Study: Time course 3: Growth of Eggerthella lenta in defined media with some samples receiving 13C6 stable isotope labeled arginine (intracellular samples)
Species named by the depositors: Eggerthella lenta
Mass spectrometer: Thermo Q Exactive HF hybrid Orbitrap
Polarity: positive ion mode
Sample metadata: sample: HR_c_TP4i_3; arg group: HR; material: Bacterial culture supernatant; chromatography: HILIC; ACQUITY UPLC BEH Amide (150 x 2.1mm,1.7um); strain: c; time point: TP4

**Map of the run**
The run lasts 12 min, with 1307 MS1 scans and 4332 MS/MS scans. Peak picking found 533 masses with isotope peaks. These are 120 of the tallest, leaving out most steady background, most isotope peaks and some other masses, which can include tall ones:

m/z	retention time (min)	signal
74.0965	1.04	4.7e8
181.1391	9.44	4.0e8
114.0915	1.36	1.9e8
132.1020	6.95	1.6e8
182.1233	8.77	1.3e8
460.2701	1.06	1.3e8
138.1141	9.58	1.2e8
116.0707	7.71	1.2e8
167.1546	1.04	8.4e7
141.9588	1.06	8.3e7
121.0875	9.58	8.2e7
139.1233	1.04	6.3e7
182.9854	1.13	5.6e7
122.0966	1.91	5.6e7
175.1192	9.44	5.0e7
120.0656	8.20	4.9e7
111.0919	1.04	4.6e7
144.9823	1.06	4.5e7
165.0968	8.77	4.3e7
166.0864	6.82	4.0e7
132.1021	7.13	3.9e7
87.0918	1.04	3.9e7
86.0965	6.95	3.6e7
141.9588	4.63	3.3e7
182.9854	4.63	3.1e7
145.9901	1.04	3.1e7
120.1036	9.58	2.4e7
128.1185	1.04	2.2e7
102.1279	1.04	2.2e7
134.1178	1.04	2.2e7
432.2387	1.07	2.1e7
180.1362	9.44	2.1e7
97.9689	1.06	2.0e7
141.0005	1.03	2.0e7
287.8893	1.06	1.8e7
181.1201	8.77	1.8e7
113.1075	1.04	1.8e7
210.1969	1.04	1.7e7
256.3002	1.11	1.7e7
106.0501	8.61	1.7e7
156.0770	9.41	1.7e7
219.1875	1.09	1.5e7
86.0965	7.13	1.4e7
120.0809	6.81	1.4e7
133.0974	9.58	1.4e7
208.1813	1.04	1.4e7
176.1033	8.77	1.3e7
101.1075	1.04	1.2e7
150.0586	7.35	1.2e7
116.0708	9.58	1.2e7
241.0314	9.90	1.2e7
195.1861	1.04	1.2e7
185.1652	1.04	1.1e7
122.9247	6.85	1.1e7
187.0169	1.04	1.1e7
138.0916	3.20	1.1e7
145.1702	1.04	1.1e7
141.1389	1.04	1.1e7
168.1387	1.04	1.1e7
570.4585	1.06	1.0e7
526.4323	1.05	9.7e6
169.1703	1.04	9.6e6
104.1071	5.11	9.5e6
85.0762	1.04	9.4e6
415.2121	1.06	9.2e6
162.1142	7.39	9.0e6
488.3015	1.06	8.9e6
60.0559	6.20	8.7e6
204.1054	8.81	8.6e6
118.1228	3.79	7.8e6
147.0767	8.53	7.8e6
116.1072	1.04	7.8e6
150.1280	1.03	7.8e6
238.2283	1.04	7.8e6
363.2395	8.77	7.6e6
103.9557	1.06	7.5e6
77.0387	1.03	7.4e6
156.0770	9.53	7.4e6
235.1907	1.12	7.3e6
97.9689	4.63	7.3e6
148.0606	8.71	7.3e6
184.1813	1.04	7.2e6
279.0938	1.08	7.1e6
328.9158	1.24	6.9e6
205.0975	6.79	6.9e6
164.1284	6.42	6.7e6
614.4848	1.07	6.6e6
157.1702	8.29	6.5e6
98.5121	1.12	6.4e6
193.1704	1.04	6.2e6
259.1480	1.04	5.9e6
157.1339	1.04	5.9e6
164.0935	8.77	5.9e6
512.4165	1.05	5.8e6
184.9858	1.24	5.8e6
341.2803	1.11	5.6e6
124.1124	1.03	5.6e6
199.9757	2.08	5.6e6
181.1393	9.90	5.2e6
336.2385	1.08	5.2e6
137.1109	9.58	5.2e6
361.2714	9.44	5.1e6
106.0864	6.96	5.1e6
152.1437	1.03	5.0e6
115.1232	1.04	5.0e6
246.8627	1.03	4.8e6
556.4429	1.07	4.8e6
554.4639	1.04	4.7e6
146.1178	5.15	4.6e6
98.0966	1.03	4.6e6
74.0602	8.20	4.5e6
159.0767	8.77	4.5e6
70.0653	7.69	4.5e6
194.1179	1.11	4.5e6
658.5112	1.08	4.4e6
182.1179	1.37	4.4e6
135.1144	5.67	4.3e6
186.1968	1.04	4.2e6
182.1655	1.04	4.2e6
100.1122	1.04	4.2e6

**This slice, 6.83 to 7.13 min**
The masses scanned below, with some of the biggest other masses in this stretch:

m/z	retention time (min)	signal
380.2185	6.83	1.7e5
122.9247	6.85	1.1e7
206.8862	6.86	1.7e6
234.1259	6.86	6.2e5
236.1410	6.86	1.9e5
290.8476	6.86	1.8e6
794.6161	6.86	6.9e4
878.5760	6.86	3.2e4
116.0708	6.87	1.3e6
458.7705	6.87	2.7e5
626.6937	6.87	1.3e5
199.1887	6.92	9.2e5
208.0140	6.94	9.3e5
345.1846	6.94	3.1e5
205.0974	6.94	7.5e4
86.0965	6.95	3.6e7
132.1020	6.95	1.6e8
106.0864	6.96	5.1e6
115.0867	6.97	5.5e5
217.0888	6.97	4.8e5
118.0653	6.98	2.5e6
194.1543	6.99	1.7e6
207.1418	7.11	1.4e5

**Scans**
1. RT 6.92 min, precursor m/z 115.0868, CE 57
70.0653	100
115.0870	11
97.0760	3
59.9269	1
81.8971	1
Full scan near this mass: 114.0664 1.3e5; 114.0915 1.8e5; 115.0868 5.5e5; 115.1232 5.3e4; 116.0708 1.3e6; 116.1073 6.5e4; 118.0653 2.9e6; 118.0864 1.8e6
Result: Ion formula C5H11N2O+; adduct and structure open.
Assigned peaks:
- 115.0870 C5H11N2O+ precursor
- 70.0653 C4H8N+ loss of CH3NO

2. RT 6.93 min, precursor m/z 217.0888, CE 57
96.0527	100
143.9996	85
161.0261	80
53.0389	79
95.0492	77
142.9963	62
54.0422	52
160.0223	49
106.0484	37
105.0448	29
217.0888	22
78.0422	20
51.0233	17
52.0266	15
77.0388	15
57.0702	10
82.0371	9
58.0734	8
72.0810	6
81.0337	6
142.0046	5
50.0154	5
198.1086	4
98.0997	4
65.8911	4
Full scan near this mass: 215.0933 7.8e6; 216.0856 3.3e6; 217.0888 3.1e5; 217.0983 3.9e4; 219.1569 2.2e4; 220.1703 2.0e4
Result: Reads as magnesium adduct ion (MgC4H16N3O4Na+).

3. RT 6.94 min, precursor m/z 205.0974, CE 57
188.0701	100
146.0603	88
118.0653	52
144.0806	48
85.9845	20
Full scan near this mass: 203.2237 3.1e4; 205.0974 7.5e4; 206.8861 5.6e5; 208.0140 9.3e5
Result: [M+H]+ of C11H12N2O2, probably Tryptophan, NC(Cc1c[nH]c2ccccc12)C(=O)O.
Assigned peaks:
- 188.0701 C11H10NO2+ loss of NH3
- 146.0603 C9H8NO+ loss of C2H5NO
- 144.0806 C10H10N+ loss of CH3NO2
- 118.0653 C8H8N+ from *c1c[nH]c2ccccc12
Candidates for C11H12N2O2 [M+H]+, with the chance of each:
- Tryptophan, NC(Cc1c[nH]c2ccccc12)C(=O)O 72%
- none of these 28%

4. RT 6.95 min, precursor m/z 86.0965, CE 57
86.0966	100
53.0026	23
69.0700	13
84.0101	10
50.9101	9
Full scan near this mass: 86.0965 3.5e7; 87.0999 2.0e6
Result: Ion formula C5H12N+; adduct and structure open.

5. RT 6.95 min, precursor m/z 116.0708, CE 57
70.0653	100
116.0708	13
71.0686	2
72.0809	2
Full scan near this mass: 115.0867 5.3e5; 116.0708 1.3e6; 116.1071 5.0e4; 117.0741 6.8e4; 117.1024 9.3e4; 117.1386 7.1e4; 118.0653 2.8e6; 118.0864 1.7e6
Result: C5H10NO2+; most likely C5H9NO2 as [M+H]+. No structure assigned. Likely class: Carboxylic acids and derivatives.
Assigned peaks:
- 116.0708 C5H10NO2+ precursor
- 70.0653 C4H8N+ loss of CH2O2
Candidates for C5H9NO2 [M+H]+, with the chance of each:
- Proline, O=C(O)C1CCCN1 32%
- none of these 68%

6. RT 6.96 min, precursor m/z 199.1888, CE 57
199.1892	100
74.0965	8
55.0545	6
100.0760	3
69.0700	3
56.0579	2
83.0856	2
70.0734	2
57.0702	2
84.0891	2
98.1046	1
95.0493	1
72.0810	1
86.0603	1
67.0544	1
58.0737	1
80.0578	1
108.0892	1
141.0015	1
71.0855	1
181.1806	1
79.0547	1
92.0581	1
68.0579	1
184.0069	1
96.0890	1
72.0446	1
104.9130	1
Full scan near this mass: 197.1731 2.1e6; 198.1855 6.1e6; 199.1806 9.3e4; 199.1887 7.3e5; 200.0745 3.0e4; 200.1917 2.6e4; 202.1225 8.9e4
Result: Tentatively Azacyclotridecan-2-one, O=C1CCCCCCCCCCCN1 (C12H23NO, [M+H]+). The selected precursor is its M+1 isotope peak.

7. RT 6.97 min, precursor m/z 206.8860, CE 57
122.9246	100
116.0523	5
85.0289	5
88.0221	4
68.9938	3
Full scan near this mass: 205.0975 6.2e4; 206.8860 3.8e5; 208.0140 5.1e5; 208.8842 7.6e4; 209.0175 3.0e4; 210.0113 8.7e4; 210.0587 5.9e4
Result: Likely inorganic or metal-containing ion. A better scan would help confirm this.

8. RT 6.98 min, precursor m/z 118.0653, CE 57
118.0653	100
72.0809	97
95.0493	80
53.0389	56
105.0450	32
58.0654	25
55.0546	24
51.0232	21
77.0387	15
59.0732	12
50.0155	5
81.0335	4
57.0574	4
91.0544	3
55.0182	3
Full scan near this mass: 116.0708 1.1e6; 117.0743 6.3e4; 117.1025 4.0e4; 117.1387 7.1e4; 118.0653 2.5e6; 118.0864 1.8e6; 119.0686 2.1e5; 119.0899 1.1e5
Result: Ion formula C8H8N+; adduct and structure open. May be an in-source fragment.

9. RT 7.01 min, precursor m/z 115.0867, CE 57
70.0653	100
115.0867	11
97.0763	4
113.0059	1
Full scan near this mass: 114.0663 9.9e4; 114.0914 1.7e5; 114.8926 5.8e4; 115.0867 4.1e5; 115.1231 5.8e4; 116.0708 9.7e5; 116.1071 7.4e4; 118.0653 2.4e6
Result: Ion formula C5H11N2O+; adduct and structure open. Likely class: Carboxylic acids and derivatives.
Assigned peaks:
- 115.0867 C5H11N2O+ precursor
- 97.0763 C5H9N2+ loss of H2O
- 70.0653 C4H8N+ loss of CH3NO

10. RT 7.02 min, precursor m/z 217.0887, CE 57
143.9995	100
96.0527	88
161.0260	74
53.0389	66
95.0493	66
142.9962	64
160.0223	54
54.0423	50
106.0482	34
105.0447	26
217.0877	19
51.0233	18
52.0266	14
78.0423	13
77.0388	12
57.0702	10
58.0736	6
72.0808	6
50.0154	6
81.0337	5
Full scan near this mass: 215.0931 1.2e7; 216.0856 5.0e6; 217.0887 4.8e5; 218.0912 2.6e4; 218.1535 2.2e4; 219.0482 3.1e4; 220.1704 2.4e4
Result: Reads as magnesium adduct ion (MgC4H16N3O4Na+).

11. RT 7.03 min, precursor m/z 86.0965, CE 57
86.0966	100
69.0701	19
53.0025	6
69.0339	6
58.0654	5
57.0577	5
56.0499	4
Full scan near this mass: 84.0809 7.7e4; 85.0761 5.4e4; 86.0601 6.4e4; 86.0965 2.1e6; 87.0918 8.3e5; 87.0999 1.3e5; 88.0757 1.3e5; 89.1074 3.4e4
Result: C5H12N+; most likely C5H11N as [M+H]+. No structure assigned.
Assigned peaks:
- 86.0966 C5H12N+ precursor
- 69.0701 C5H9+ loss of NH3
- 58.0654 C3H8N+ loss of C2H4
- 56.0499 C3H6N+ loss of C2H6
Candidates for C5H11N [M+H]+, with the chance of each:
- pentan-2-imine, CCCC(C)=N 7%
- Piperidine, C1CCNCC1 7%
- none of these 86%

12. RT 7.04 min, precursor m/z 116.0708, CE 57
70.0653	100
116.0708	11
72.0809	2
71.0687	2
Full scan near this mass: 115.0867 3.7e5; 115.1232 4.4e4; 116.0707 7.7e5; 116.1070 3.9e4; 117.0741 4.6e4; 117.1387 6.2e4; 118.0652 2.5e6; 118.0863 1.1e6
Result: C5H10NO2+; most likely C5H9NO2 as [M+H]+. No structure assigned. Likely class: Carboxylic acids and derivatives.
Assigned peaks:
- 116.0708 C5H10NO2+ precursor
- 70.0653 C4H8N+ loss of CH2O2
Candidates for C5H9NO2 [M+H]+, with the chance of each:
- Proline, O=C(O)C1CCCN1 32%
- none of these 68%

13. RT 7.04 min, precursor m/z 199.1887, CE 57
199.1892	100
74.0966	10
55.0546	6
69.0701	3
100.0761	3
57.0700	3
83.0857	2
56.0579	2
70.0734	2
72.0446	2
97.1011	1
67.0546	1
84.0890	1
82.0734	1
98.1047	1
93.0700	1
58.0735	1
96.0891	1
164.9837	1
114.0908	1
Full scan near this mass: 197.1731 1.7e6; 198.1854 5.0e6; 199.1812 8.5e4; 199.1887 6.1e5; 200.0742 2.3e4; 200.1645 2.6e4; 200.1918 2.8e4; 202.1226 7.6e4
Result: Tentatively Azacyclotridecan-2-one, O=C1CCCCCCCCCCCN1 (C12H23NO, [M+H]+). The selected precursor is its M+1 isotope peak.

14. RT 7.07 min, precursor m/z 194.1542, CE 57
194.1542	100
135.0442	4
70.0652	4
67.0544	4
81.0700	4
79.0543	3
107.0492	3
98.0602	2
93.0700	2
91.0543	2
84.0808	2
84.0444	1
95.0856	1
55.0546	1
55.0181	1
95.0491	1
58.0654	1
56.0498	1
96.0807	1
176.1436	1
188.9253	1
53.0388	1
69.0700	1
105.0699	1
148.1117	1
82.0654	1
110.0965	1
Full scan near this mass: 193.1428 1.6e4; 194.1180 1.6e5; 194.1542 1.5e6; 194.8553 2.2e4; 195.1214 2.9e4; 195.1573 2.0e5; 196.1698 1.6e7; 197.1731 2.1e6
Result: C12H20NO+; most likely C12H19NO as [M+H]+. No structure assigned.
Assigned peaks:
- 194.1542 C12H20NO+ precursor
- 176.1436 C12H18N+ loss of H2O
- 148.1117 C10H14N+ loss of C2H6O
- 110.0965 C7H12N+ loss of C5H8O
- 107.0492 C7H7O+ loss of C5H13N
- 105.0699 C8H9+ loss of C4H11NO
- 98.0602 C5H8NO+ loss of C7H12
- 96.0807 C6H10N+ loss of C6H10O
- 95.0856 C7H11+ loss of C5H9NO
- 95.0491 C6H7O+ loss of C6H13N
- 93.0700 C7H9+
- 91.0543 C7H7+
- 84.0808 C5H10N+
- 84.0444 C4H6NO+
- 82.0654 C5H8N+
- 81.0700 C6H9+
- 79.0543 C6H7+
- 70.0652 C4H8N+
- 69.0700 C5H9+
- 67.0544 C5H7+
- 58.0654 C3H8N+
- 56.0498 C3H6N+
- 55.0546 C4H7+
- 55.0181 C3H3O+
- 53.0388 C4H5+
Candidates for C12H19NO [M+H]+, with the chance of each:
- 1-azatricyclo[7.3.1.05,13]tridecan-2-one, O=C1CCC2CCCC3CCCN1C32 17%
- none of these 83%

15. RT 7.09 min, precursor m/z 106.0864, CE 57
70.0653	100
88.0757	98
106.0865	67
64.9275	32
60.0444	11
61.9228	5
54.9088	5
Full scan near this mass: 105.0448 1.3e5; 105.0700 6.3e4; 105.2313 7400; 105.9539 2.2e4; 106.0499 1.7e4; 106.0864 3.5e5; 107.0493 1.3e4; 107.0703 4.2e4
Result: [M+H]+ of C4H11NO2, probably Diethanolamine, OCCNCCO. Likely class: Organonitrogen compounds.
Assigned peaks:
- 106.0865 C4H12NO2+ precursor
- 88.0757 C4H10NO+ loss of H2O
- 70.0653 C4H8N+ loss of 2 H2O
- 60.0444 C2H6NO+ loss of C2H6O
Candidates for C4H11NO2 [M+H]+, with the chance of each:
- Diethanolamine, OCCNCCO 87%
- none of these 13%

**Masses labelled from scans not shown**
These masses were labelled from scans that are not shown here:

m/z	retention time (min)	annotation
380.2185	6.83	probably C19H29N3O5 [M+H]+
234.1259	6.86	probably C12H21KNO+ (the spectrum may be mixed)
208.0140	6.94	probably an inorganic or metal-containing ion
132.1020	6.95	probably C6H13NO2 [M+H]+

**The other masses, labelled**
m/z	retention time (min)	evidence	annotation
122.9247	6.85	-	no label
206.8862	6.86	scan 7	probably an inorganic or metal-containing ion
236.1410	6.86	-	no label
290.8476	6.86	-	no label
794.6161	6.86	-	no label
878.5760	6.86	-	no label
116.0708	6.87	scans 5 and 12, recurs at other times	probably C5H9NO2 [M+H]+ (perhaps background, or a peak's tail)
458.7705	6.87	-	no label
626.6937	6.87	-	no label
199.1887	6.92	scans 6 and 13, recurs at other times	perhaps an isotope peak of C12H24NO+ (perhaps background, or a peak's tail)
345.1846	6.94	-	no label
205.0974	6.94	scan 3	likely Tryptophan, C11H12N2O2 [M+H]+
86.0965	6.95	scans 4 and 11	probably C5H11N [M+H]+
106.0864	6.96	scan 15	likely Diethanolamine, C4H11NO2 [M+H]+, usually a lab contaminant
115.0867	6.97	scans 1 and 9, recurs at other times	C5H11N2O+ (perhaps background, or a peak's tail)
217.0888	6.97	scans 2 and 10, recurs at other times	probably a magnesium adduct ion (perhaps background, or a peak's tail)
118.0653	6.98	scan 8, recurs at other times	probably C8H8N+ (perhaps background, or a peak's tail)
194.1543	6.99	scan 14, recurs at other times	probably C12H19NO [M+H]+ (perhaps background, or a peak's tail)
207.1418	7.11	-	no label